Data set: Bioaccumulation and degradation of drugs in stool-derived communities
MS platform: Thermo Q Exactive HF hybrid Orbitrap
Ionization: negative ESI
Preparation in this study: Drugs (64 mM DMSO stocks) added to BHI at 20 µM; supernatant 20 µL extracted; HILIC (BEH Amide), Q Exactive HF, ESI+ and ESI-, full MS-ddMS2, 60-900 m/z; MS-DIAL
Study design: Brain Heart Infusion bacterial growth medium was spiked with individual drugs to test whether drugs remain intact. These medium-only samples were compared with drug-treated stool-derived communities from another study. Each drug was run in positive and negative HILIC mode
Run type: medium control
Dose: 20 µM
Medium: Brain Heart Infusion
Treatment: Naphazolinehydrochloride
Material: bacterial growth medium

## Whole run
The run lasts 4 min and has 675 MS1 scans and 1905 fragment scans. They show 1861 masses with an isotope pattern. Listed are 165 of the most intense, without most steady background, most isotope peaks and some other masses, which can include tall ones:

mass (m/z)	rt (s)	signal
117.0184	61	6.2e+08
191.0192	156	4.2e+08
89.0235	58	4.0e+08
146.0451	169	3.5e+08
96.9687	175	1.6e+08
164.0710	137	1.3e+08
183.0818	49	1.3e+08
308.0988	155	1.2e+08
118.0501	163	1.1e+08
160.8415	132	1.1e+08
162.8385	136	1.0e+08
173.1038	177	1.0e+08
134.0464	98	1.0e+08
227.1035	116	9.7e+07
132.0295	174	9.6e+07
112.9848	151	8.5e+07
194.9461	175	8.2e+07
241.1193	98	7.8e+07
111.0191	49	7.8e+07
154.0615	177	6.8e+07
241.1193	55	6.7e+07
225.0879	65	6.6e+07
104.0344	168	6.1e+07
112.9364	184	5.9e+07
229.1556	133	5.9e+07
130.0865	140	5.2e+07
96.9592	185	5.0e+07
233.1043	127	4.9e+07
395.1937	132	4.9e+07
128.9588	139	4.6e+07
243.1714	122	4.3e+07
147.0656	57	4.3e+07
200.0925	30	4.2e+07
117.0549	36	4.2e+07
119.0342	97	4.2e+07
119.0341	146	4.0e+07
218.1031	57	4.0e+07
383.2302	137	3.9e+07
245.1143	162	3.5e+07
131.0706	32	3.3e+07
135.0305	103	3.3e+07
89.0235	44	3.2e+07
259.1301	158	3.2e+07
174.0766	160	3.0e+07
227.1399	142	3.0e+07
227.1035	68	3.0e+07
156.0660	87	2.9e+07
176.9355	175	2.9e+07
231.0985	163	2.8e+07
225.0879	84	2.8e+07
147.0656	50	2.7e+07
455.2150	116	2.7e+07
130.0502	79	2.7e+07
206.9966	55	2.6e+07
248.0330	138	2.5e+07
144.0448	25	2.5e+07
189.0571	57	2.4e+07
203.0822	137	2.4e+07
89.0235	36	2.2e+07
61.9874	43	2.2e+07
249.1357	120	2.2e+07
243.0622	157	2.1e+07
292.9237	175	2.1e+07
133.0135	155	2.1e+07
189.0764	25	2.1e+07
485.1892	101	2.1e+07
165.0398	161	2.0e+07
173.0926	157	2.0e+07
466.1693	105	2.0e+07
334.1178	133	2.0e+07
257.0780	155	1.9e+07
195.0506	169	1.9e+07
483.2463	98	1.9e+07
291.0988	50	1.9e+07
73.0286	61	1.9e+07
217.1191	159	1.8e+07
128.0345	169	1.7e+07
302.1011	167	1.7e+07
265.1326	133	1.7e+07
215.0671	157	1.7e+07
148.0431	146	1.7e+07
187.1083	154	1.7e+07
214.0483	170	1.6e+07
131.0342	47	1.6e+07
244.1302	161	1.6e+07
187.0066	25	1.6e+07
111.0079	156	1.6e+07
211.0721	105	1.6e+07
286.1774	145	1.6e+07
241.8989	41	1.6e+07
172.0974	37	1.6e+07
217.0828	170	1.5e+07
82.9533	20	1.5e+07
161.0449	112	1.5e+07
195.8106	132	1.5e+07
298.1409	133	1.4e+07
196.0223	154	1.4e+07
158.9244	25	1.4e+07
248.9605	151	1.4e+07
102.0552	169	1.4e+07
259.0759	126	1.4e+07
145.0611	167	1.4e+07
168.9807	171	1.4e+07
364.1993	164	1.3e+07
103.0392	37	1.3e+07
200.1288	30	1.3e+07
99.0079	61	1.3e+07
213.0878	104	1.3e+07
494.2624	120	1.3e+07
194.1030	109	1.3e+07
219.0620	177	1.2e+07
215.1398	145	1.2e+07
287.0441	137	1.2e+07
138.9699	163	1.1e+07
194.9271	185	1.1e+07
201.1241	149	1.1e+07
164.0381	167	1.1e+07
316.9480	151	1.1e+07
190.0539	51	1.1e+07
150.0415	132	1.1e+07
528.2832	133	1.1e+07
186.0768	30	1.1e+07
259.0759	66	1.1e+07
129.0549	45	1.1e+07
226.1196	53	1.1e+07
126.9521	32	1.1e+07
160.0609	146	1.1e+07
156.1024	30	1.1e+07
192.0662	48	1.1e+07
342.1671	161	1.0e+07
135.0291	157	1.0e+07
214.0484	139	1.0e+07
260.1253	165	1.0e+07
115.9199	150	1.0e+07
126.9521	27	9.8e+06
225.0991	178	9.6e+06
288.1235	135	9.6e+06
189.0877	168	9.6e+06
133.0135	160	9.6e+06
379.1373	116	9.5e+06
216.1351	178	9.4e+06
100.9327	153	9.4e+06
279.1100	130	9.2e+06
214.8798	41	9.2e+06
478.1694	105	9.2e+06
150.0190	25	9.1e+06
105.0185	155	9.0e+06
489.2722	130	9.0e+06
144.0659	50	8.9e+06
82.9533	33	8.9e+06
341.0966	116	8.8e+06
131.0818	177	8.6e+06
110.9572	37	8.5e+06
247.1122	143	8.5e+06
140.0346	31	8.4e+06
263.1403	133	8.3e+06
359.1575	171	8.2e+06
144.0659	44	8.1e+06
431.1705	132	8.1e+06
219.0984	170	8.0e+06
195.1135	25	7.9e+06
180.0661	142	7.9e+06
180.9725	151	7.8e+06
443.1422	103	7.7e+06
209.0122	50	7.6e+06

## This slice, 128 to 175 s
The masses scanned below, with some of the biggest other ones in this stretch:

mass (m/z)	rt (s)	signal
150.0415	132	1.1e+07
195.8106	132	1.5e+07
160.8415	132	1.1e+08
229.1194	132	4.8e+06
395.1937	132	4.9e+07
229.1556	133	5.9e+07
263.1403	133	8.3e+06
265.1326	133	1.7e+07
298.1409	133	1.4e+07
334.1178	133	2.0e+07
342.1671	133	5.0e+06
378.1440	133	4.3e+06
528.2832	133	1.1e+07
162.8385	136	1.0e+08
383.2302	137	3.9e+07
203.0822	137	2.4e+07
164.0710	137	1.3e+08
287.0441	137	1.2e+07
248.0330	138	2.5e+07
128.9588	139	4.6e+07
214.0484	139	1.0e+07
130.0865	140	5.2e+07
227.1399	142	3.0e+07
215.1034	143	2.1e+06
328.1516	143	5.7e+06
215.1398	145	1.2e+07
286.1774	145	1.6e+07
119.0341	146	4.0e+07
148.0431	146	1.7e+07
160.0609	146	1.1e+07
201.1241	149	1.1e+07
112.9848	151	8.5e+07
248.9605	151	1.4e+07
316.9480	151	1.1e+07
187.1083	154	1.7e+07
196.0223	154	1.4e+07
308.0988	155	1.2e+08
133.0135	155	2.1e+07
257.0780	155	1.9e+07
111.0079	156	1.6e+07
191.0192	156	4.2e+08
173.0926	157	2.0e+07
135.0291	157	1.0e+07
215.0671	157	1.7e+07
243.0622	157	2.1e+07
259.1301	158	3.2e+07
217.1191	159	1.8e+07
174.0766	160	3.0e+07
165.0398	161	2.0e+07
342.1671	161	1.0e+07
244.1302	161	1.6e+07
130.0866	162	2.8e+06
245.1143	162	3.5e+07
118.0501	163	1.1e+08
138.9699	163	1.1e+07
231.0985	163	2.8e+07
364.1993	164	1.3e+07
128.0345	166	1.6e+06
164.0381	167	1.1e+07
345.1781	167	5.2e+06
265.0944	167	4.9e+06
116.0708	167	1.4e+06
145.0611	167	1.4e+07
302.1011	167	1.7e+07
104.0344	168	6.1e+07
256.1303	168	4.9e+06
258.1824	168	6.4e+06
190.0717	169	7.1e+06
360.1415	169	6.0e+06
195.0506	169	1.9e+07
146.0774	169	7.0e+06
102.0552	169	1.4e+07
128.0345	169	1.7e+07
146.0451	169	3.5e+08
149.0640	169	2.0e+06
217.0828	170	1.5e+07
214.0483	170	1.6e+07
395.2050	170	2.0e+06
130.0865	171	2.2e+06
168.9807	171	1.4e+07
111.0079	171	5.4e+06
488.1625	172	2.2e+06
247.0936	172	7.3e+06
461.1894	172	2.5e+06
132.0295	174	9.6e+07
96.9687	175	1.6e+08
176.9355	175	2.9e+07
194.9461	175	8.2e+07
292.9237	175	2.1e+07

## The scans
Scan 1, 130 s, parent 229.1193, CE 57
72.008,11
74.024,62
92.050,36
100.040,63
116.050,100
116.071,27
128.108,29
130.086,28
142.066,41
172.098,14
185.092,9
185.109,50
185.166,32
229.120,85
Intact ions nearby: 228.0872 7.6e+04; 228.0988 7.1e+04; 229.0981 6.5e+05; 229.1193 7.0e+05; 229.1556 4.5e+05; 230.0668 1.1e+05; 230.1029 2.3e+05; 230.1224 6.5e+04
Ion C10H17N2O4-, likely [M-H]- of C10H18N2O4; structure open. (p = 0.90).
Assigned peaks:
- m/z 72.008 C2H2NO2-
- m/z 74.024 C2H4NO2-
- m/z 92.050 C6H6N-
- m/z 100.040 C4H6NO2-
- m/z 116.050 C8H6N-
- m/z 116.071 C5H10NO2-
- m/z 128.108 C7H14NO-
- m/z 130.086 C6H12NO2-
- m/z 172.098 C8H14NO3-
- m/z 185.092 C8H13N2O3-
- m/z 229.120 C10H17N2O4- precursor

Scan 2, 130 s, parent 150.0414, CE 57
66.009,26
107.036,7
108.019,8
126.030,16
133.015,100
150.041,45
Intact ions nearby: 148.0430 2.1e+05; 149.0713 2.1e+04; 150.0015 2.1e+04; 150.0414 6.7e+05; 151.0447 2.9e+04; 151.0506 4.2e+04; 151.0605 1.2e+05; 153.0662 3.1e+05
Putatively guanine (C5H5N5O, [M-H]-): N=c1nc(O)c2nc[nH]c2[nH]1.
Assigned peaks:
- m/z 107.036 C4H3N4-
- m/z 108.019 C4H2N3O-
- m/z 150.041 C5H4N5O- precursor

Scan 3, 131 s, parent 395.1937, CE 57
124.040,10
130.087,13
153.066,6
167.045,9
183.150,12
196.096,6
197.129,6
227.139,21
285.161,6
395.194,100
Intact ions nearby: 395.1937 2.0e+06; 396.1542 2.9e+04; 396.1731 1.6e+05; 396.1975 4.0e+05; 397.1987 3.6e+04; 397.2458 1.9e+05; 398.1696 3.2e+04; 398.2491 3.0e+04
Ion C18H27N4O6-, likely [M-H]- of C18H28N4O6; structure open. (p = 0.94).
Structure candidates for C18H28N4O6 [M-H]-, most likely first:
- CCC(C)C(NC(=O)C1CCCN1C(=O)CNC(=O)C1CCC(=O)N1)C(=O)O (in silico) 0.10
- CC(C)CC(NC(=O)C1CCCN1C(=O)CNC(=O)C1CCC(=O)N1)C(=O)O (in silico) 0.07
- none of these 0.83
Assigned peaks:
- m/z 124.040 C6H6NO2-
- m/z 130.087 C6H12NO2-
- m/z 153.066 C7H9N2O2-
- m/z 167.045 C7H7N2O3-
- m/z 183.150 C10H19N2O-
- m/z 196.096 C10H14NO3-
- m/z 197.129 C10H17N2O2-
- m/z 227.139 C11H19N2O3-
- m/z 285.161 C17H21N2O2-
- m/z 395.194 C18H27N4O6- precursor

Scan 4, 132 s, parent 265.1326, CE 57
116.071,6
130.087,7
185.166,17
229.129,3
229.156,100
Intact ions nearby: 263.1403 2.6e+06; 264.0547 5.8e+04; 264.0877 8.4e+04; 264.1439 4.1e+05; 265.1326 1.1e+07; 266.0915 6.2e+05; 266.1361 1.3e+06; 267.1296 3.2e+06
Ion C11H22ClN2O3-, likely [M+Cl]- of C11H22N2O3; structure open. (p = 0.97).
Structure candidates for C11H22N2O3 [M+Cl]-, most likely first:
- Valylleucine, CC(C)CC(NC(=O)C(N)C(C)C)C(=O)O 0.27
- ValylIsoleucine, CCC(C)C(NC(=O)C(N)C(C)C)C(=O)O 0.14
- Leucylvaline, CC(C)CC(N)C(=O)NC(C(=O)O)C(C)C 0.04
- none of these 0.55
Assigned peaks:
- m/z 116.071 C5H10NO2-
- m/z 130.087 C6H12NO2-
- m/z 185.166 C10H21N2O-
- m/z 229.156 C11H21N2O3-

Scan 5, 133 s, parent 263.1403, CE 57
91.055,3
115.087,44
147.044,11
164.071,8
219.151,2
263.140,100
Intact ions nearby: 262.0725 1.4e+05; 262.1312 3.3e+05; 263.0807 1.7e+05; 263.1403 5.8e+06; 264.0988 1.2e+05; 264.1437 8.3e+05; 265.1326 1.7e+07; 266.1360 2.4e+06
Valylphenylalanine, C14H20N2O3, [M-H]-, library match (level 2). SMILES CC(C)C(N)C(=O)NC(Cc1ccccc1)C(=O)O.
Assigned peaks:
- m/z 91.055 C7H7-
- m/z 115.087 C5H11N2O-
- m/z 147.044 C9H7O2-
- m/z 164.071 C9H10NO2-
- m/z 263.140 C14H19N2O3- precursor

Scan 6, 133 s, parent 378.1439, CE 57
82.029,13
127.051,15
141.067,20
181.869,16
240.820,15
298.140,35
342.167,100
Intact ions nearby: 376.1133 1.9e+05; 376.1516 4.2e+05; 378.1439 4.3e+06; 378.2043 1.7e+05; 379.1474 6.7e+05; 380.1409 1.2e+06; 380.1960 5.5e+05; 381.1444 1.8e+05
Ion C15H25ClN3O6-, likely [M+Cl]- of C15H25N3O6; structure open. This ion alone may not settle the call. (p = 0.92).
Assigned peaks:
- m/z 82.029 C4H4NO-
- m/z 127.051 C5H7N2O2-
- m/z 141.067 C6H9N2O2-
- m/z 342.167 C15H24N3O6-

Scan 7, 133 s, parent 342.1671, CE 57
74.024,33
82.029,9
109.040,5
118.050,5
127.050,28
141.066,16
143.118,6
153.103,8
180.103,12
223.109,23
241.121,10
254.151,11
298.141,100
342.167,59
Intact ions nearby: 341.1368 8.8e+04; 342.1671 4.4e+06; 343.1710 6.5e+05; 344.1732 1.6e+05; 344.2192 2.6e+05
Appears at about the same time as scan 6, and together they fit one molecule, C15H25N3O6, as [M+Cl]- there and [M-H]- here. So this ion is probably C15H24N3O6-.
Structure candidates for C15H25N3O6 [M-H]-, most likely first:
- CC(C)CC(NC(=O)C1CCC(=O)N1)C(=O)NC(C(=O)O)C(C)O (in silico) 0.06
- CCC(C)C(NC(=O)C1CCC(=O)N1)C(=O)NC(C(=O)O)C(C)O (in silico) 0.05
- none of these 0.89
Assigned peaks:
- m/z 74.024 C2H4NO2-
- m/z 82.029 C4H4NO-
- m/z 109.040 C5H5N2O-
- m/z 118.050 C4H8NO3-
- m/z 127.050 C5H7N2O2-
- m/z 141.066 C6H9N2O2-
- m/z 143.118 C7H15N2O-
- m/z 153.103 C8H13N2O-
- m/z 180.103 C10H14NO2-
- m/z 223.109 C11H15N2O3-
- m/z 298.141 C13H20N3O5-
- m/z 342.167 C15H24N3O6- precursor

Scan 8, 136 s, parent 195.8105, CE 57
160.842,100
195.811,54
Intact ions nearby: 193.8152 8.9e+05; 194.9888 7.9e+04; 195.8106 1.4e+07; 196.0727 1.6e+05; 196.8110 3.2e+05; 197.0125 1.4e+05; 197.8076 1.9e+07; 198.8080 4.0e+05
Likely inorganic or metal-containing ion. A better scan would help confirm this. (p = 0.78)

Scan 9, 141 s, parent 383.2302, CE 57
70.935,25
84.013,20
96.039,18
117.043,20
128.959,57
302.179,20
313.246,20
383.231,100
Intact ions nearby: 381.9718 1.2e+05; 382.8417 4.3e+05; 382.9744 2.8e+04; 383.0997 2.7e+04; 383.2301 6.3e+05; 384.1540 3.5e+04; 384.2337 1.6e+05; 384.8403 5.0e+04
Ion formula C18H31N4O5-; adduct and structure open. A better scan would help confirm this. Much of the strong signal is not assigned to this ion.

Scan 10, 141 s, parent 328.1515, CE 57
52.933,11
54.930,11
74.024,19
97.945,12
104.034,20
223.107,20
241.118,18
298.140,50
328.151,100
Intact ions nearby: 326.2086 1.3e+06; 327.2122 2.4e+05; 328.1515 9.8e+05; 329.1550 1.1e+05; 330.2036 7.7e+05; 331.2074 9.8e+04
Best ion formula, uncertain: C14H22N3O6-. A better scan would help confirm this. (p = 0.82).
Assigned peaks:
- m/z 74.024 C2H4NO2-
- m/z 104.034 C3H6NO3-
- m/z 223.107 C11H15N2O3-
- m/z 241.118 C11H17N2O4-
- m/z 298.140 C13H20N3O5-
- m/z 328.151 C14H22N3O6- precursor

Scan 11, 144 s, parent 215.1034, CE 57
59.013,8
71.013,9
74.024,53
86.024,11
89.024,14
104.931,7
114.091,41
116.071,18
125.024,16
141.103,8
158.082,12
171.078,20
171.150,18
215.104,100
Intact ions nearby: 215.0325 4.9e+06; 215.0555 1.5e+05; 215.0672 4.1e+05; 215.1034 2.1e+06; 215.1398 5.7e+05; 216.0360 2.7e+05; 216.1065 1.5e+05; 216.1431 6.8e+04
Ion C9H15N2O4-, likely [M-H]- of C9H16N2O4; structure open. (p = 0.86) The spectrum may be mixed.
Assigned peaks:
- m/z 59.013 C2H3O2-
- m/z 71.013 C3H3O2-
- m/z 74.024 C2H4NO2-
- m/z 86.024 C3H4NO2-
- m/z 89.024 C3H5O3-
- m/z 114.091 C6H12NO-
- m/z 116.071 C5H10NO2-
- m/z 125.024 C6H5O3-
- m/z 141.103 C7H13N2O-
- m/z 158.082 C7H12NO3-
- m/z 171.078 C7H11N2O3-
- m/z 215.104 C9H15N2O4- precursor

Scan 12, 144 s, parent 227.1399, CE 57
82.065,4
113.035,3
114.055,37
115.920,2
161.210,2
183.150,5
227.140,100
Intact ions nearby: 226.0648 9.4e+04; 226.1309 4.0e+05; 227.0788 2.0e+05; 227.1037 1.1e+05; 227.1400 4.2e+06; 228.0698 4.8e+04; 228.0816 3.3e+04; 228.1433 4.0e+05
Likely Leucylproline, CC(C)CC(N)C(=O)N1CCCC1C(=O)O or a close isomer (C11H20N2O3, [M-H]-). (p = 0.73).
Assigned peaks:
- m/z 82.065 C5H8N-
- m/z 113.035 C4H5N2O2-
- m/z 114.055 C5H8NO2-
- m/z 183.150 C10H19N2O-
- m/z 227.140 C11H19N2O3- precursor

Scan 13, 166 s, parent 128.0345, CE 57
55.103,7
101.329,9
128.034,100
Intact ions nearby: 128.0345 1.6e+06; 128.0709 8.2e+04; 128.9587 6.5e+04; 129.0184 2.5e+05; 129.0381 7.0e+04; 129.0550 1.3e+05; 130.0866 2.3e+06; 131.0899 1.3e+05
Ion formula C5H6NO3-; adduct and structure open. This ion alone may not settle the call.

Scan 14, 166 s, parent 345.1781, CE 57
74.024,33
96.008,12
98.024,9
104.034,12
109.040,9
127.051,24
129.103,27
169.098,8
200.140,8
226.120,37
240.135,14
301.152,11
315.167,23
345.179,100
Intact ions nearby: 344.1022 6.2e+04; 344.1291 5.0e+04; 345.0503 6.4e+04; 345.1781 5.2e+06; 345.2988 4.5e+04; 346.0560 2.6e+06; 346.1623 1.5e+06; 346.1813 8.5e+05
Likely magnesium adduct ion: MgC18H27NO4-. (p = 0.54)

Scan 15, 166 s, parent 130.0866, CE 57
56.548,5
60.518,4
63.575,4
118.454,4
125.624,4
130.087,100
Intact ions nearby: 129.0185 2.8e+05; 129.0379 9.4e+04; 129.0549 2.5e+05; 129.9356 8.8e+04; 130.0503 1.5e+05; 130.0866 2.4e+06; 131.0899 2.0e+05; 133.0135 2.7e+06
Best ion formula, uncertain: C6H12NO2-. A better scan would help confirm this.

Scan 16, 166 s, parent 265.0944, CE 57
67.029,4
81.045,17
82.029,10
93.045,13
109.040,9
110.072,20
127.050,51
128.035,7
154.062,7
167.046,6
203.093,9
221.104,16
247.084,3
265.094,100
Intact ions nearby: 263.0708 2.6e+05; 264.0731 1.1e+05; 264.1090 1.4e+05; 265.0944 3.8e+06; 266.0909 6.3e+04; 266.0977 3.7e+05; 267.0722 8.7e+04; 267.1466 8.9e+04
Likely O=C1CCC(C(=O)NC(Cc2cnc[nH]2)C(=O)O)N1 or a close isomer (C11H14N4O4, [M-H]-). (p = 0.71). Class: Carboxylic acids and derivatives.
Assigned peaks:
- m/z 67.029 C3H3N2-
- m/z 81.045 C4H5N2-
- m/z 82.029 C4H4NO-
- m/z 93.045 C5H5N2-
- m/z 109.040 C5H5N2O-
- m/z 110.072 C5H8N3-
- m/z 127.050 C5H7N2O2-
- m/z 128.035 C5H6NO3-
- m/z 154.062 C6H8N3O2-
- m/z 167.046 C7H7N2O3-
- m/z 203.093 C10H11N4O-
- m/z 221.104 C10H13N4O2-
- m/z 247.084 C11H11N4O3-
- m/z 265.094 C11H13N4O4- precursor

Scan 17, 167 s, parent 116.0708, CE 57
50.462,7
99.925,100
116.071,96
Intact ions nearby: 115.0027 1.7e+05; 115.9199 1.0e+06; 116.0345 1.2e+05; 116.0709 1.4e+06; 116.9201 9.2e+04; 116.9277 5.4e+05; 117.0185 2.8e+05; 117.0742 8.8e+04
Ion formula C5H10NO2-; adduct and structure open. A better scan would help confirm this.

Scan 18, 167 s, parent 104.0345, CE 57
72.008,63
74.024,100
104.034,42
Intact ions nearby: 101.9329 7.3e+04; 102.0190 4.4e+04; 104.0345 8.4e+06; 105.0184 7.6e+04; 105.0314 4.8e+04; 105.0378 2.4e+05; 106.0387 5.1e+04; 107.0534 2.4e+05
[M-H]- of C3H7NO3, probably SERINE, NC(CO)C(=O)O. (p = 0.86). Class: Carboxylic acids and derivatives. A better scan would help confirm this.
Structure candidates for C3H7NO3 [M-H]-, most likely first:
- SERINE, NC(CO)C(=O)O 0.86
- none of these 0.14
Assigned peaks:
- m/z 72.008 C2H2NO2-
- m/z 74.024 C2H4NO2- glycinate
- m/z 104.034 C3H6NO3- precursor

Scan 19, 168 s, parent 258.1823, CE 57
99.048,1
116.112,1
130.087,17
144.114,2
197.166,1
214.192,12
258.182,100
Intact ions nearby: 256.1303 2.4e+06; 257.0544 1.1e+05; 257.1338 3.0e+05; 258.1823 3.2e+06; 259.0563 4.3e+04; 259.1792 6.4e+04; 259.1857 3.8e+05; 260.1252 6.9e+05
Likely H-Lys-Leu-OH, CC(C)CC(NC(=O)C(N)CCCCN)C(=O)O or a close isomer (C12H25N3O3, [M-H]-). (p = 0.72).
Structure candidates for C12H25N3O3 [M-H]-, most likely first:
- H-Lys-Leu-OH, CC(C)CC(NC(=O)C(N)CCCCN)C(=O)O 0.38
- Lysyl-Isoleucine, CCC(C)C(NC(=O)C(N)CCCCN)C(=O)O 0.14
- none of these 0.48
Assigned peaks:
- m/z 130.087 C6H12NO2-
- m/z 144.114 C6H14N3O-
- m/z 197.166 C11H21N2O-
- m/z 214.192 C11H24N3O-
- m/z 258.182 C12H24N3O3- precursor

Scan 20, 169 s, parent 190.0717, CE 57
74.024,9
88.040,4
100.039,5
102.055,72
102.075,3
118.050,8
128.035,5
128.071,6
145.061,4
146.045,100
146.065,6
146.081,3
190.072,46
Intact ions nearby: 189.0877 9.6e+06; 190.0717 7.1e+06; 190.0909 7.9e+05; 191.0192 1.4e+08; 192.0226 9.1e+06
[M-H]- of C7H13NO5; best candidate, uncertain: N-lactoylthreonine, CC(O)C(=O)NC(C(=O)O)C(C)O. (p = 0.64).
Structure candidates for C7H13NO5 [M-H]-, most likely first:
- N-lactoylthreonine, CC(O)C(=O)NC(C(=O)O)C(C)O 0.64
- none of these 0.36
Assigned peaks:
- m/z 74.024 C2H4NO2-
- m/z 100.039 C4H6NO2-
- m/z 102.055 C4H8NO2-
- m/z 118.050 C4H8NO3-
- m/z 128.035 C5H6NO3-
- m/z 128.071 C6H10NO2-
- m/z 146.045 C5H8NO4-
- m/z 190.072 C7H12NO5- precursor

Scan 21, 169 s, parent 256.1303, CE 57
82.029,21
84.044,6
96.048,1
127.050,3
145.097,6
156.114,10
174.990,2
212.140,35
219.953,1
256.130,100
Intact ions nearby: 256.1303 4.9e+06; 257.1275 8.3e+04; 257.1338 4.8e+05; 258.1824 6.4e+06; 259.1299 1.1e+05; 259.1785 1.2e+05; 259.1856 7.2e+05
Likely PyroGlu-Lys, NCCCCC(NC(=O)C1CCC(=O)N1)C(=O)O or a close isomer (C11H19N3O4, [M-H]-). (p = 0.70).
Assigned peaks:
- m/z 82.029 C4H4NO-
- m/z 84.044 C4H6NO-
- m/z 127.050 C5H7N2O2-
- m/z 145.097 C6H13N2O2-
- m/z 156.114 C7H14N3O-
- m/z 212.140 C10H18N3O2-
- m/z 256.130 C11H18N3O4- precursor

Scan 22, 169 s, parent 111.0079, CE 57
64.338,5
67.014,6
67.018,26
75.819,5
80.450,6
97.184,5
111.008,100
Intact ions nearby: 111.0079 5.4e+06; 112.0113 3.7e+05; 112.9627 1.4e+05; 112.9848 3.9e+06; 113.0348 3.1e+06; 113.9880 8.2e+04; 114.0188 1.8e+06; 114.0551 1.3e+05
Ion formula C5H3O3-; adduct and structure open. A better scan would help confirm this.

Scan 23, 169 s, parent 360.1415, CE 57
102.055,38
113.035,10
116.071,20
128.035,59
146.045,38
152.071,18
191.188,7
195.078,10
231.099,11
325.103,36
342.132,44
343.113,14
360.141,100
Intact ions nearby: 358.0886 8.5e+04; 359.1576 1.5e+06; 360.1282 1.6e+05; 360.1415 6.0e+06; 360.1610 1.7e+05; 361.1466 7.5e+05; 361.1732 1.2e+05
Likely Asp-Val-Glu, CC(C)C(NC(=O)C(N)CC(=O)O)C(=O)NC(CCC(=O)O)C(=O)O or a close isomer (C14H23N3O8, [M-H]-). (p = 0.70).
Assigned peaks:
- m/z 102.055 C4H8NO2-
- m/z 113.035 C4H5N2O2-
- m/z 116.071 C5H10NO2-
- m/z 128.035 C5H6NO3-
- m/z 146.045 C5H8NO4-
- m/z 152.071 C8H10NO2-
- m/z 195.078 C9H11N2O3-
- m/z 231.099 C9H15N2O5-
- m/z 325.103 C14H17N2O7-
- m/z 343.113 C14H19N2O8-
- m/z 360.141 C14H22N3O8- precursor

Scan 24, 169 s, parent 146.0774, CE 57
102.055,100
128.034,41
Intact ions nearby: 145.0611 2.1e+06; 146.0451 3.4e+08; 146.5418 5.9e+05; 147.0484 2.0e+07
Not annotated. The spectrum may be mixed.

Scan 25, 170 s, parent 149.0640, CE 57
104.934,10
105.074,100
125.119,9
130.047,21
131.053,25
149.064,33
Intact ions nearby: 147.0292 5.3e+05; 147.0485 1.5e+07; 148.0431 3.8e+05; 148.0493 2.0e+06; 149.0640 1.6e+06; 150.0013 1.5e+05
Best ion formula, uncertain: C6H13O2S-. A better scan would help confirm this. (p = 0.70).
Assigned peaks:
- m/z 105.074 C5H13S-
- m/z 131.053 C6H11OS-
- m/z 149.064 C6H13O2S- precursor

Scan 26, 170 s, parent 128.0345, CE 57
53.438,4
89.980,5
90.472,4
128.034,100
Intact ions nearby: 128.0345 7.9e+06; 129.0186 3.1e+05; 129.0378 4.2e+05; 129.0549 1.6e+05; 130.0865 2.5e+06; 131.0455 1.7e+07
Ion formula C5H6NO3-; adduct and structure open. This ion alone may not settle the call.

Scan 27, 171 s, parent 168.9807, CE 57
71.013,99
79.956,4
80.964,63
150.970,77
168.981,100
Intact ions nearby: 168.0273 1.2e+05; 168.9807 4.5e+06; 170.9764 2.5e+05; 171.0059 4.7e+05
[M-H]- of C3H6O6S, probably 3-sulfolactic acid, O=C(O)C(O)CS(=O)(=O)O. (p = 0.77).
Structure candidates for C3H6O6S [M-H]-, most likely first:
- 3-sulfolactic acid, O=C(O)C(O)CS(=O)(=O)O 0.77
- none of these 0.23
Assigned peaks:
- m/z 71.013 C3H3O2-
- m/z 80.964 HO3S-
- m/z 150.970 C3H3O5S-
- m/z 168.981 C3H5O6S- precursor

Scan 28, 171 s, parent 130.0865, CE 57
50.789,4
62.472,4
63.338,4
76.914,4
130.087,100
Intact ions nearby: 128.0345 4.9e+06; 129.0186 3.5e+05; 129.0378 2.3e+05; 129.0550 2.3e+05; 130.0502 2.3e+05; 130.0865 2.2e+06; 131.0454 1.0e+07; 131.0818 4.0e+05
Best ion formula, uncertain: C6H12NO2-. A better scan would help confirm this.

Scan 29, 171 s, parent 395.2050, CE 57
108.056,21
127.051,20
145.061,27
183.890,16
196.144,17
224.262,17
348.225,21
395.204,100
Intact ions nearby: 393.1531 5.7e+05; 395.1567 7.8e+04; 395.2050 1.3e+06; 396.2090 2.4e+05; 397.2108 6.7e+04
Ion C17H27N6O5-, likely [M-H]- of C17H28N6O5; structure open. (p = 0.92). Class: Polypeptides. A better scan would help confirm this.
Structure candidates for C17H28N6O5 [M-H]-, most likely first:
- CC(C)CC(NC(=O)C(N)Cc1cnc[nH]1)C(=O)NC(CCC(N)=O)C(=O)O 0.06
- CCC(C)C(NC(=O)C(N)Cc1cnc[nH]1)C(=O)NC(CCC(N)=O)C(=O)O 0.05
- none of these 0.89
Assigned peaks:
- m/z 108.056 C5H6N3-
- m/z 127.051 C5H7N2O2-
- m/z 145.061 C5H9N2O3-
- m/z 196.144 C10H18N3O-
- m/z 395.204 C17H27N6O5- precursor

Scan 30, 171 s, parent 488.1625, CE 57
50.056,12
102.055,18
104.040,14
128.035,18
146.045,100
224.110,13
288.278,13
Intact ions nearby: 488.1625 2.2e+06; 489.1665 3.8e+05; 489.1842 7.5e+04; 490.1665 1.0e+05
Unknown.

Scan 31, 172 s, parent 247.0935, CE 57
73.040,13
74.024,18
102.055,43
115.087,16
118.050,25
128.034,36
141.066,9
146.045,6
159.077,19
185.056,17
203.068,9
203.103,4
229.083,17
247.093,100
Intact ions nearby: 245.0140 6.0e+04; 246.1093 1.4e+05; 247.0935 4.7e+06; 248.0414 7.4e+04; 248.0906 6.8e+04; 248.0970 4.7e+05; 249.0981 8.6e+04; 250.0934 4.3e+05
[M-H]- of C9H16N2O6; a weak lead is Thr-Glu, CC(O)C(N)C(=O)NC(CCC(=O)O)C(=O)O or something close to it. (p = 0.66). Class: Carboxylic acids and derivatives.
Assigned peaks:
- m/z 73.040 C2H5N2O-
- m/z 74.024 C2H4NO2-
- m/z 102.055 C4H8NO2-
- m/z 115.087 C5H11N2O-
- m/z 118.050 C4H8NO3-
- m/z 128.034 C5H6NO3-
- m/z 141.066 C6H9N2O2-
- m/z 146.045 C5H8NO4-
- m/z 159.077 C6H11N2O3-
- m/z 185.056 C7H9N2O4-
- m/z 203.068 C7H11N2O5-
- m/z 203.103 C8H15N2O4-
- m/z 229.083 C9H13N2O5-
- m/z 247.093 C9H15N2O6- precursor

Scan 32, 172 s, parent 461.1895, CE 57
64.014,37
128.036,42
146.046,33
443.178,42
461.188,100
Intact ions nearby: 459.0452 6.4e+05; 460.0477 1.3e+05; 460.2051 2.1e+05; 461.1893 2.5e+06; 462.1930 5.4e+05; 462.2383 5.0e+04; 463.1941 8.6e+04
Best ion formula, uncertain: C18H29N4O10-. (p = 0.54).
Assigned peaks:
- m/z 128.036 C5H6NO3-
- m/z 146.046 C5H8NO4-
- m/z 443.178 C18H27N4O9-
- m/z 461.188 C18H29N4O10- precursor

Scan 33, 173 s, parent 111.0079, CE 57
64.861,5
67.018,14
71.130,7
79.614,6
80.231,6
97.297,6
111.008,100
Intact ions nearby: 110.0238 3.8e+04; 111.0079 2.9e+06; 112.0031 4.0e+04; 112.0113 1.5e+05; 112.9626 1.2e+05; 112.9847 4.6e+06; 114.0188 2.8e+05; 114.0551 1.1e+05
Ion formula C5H3O3-; adduct and structure open. A better scan would help confirm this.

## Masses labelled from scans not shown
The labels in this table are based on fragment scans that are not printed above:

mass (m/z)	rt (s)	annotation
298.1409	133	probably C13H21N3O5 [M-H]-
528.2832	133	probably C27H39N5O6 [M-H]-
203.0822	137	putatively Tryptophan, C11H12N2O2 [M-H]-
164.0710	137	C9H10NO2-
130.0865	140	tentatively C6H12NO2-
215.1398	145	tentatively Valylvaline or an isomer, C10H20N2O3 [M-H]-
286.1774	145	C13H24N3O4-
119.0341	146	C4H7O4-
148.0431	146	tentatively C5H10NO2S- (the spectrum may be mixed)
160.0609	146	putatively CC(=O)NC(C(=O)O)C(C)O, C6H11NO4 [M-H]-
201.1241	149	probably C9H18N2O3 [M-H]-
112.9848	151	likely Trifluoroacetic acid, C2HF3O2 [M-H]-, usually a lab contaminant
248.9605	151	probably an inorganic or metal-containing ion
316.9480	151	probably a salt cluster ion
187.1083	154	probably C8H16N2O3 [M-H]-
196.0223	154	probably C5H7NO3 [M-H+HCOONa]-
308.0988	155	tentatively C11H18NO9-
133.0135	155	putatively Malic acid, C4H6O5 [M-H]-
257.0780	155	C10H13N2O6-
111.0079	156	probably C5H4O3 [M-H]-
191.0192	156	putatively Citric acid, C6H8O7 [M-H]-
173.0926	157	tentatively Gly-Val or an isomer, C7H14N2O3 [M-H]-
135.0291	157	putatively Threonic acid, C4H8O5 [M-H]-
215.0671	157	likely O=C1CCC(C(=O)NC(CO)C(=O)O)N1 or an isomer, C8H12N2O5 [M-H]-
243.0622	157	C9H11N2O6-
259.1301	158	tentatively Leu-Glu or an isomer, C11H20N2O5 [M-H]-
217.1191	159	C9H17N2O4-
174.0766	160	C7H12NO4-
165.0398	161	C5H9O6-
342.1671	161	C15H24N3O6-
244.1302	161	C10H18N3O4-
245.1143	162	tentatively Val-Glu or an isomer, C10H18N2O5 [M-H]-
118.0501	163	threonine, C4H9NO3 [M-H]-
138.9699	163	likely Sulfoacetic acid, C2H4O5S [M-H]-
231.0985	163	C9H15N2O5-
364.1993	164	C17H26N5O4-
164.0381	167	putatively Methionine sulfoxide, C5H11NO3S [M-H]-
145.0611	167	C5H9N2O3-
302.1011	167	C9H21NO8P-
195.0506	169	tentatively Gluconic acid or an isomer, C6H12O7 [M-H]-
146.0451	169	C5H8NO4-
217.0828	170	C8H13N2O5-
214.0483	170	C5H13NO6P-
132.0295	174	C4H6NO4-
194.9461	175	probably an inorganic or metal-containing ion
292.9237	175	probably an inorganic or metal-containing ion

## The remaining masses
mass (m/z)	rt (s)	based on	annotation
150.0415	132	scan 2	putatively guanine, C5H5N5O [M-H]-
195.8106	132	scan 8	probably an inorganic or metal-containing ion
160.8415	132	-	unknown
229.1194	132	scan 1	probably C10H18N2O4 [M-H]-
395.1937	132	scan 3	probably C18H28N4O6 [M-H]-
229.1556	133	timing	probably [M-H]- of the molecule that gives 265.1326 (C11H22N2O3)
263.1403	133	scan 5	putatively Valylphenylalanine, C14H20N2O3 [M-H]-
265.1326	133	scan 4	probably C11H22N2O3 [M+Cl]-
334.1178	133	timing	probably [M+Cl]- of the molecule that gives 298.1409 (C13H21N3O5)
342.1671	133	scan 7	probably C15H25N3O6 [M-H]-
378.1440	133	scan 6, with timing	probably [M+Cl]- of the molecule that gives 342.1671 (C15H25N3O6)
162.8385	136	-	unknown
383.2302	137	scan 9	probably C18H31N4O5- (the spectrum may be mixed)
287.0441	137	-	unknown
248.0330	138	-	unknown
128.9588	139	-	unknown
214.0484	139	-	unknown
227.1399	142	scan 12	likely Leucylproline or an isomer, C11H20N2O3 [M-H]-
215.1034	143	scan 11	probably C9H16N2O4 [M-H]- (the spectrum may be mixed)
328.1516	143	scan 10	tentatively C14H22N3O6-
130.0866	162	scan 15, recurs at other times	tentatively C6H12NO2- (perhaps background, or a peak's tail)
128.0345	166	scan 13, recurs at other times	probably C5H6NO3- (perhaps background, or a peak's tail)
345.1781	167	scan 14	probably a magnesium adduct ion
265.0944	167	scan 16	likely O=C1CCC(C(=O)NC(Cc2cnc[nH]2)C(=O)O)N1 or an isomer, C11H14N4O4 [M-H]-
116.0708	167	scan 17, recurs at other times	probably C5H10NO2- (perhaps background, or a peak's tail)
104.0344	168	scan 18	likely SERINE, C3H7NO3 [M-H]-
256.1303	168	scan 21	likely PyroGlu-Lys or an isomer, C11H19N3O4 [M-H]-
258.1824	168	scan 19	likely H-Lys-Leu-OH or an isomer, C12H25N3O3 [M-H]-
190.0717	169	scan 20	tentatively N-lactoylthreonine, C7H13NO5 [M-H]-
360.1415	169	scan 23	likely Asp-Val-Glu or an isomer, C14H23N3O8 [M-H]-
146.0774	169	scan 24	unknown
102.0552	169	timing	probably an in-source fragment of the molecule that gives 190.0717 (tentatively N-lactoylthreonine)
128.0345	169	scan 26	probably C5H6NO3-
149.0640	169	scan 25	tentatively C6H13O2S-
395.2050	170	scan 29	probably C17H28N6O5 [M-H]-
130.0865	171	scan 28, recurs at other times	tentatively C6H12NO2- (perhaps background, or a peak's tail)
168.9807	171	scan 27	likely 3-sulfolactic acid, C3H6O6S [M-H]-
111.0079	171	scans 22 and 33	probably C5H3O3-
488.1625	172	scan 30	unknown
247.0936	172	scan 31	tentatively Thr-Glu or an isomer, C9H16N2O6 [M-H]-
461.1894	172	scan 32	tentatively C18H29N4O10-
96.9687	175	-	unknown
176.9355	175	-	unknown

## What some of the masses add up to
- At 133 s, 2 masses probably come from one molecule, C11H22N2O3: 265.1326 [M+Cl]- and 229.1556 [M-H]-.
- At 133 s, 2 masses probably come from one molecule, C15H25N3O6: 342.1671 [M-H]- and 378.1440 [M+Cl]-.
- At 133 s, 2 masses probably come from one molecule, C13H21N3O5: 298.1409 [M-H]- and 334.1178 [M+Cl]-.
- At 169 s, 2 masses probably come from one molecule, tentatively N-lactoylthreonine (C7H13NO5): 190.0717 [M-H]- and 102.0552 fragment.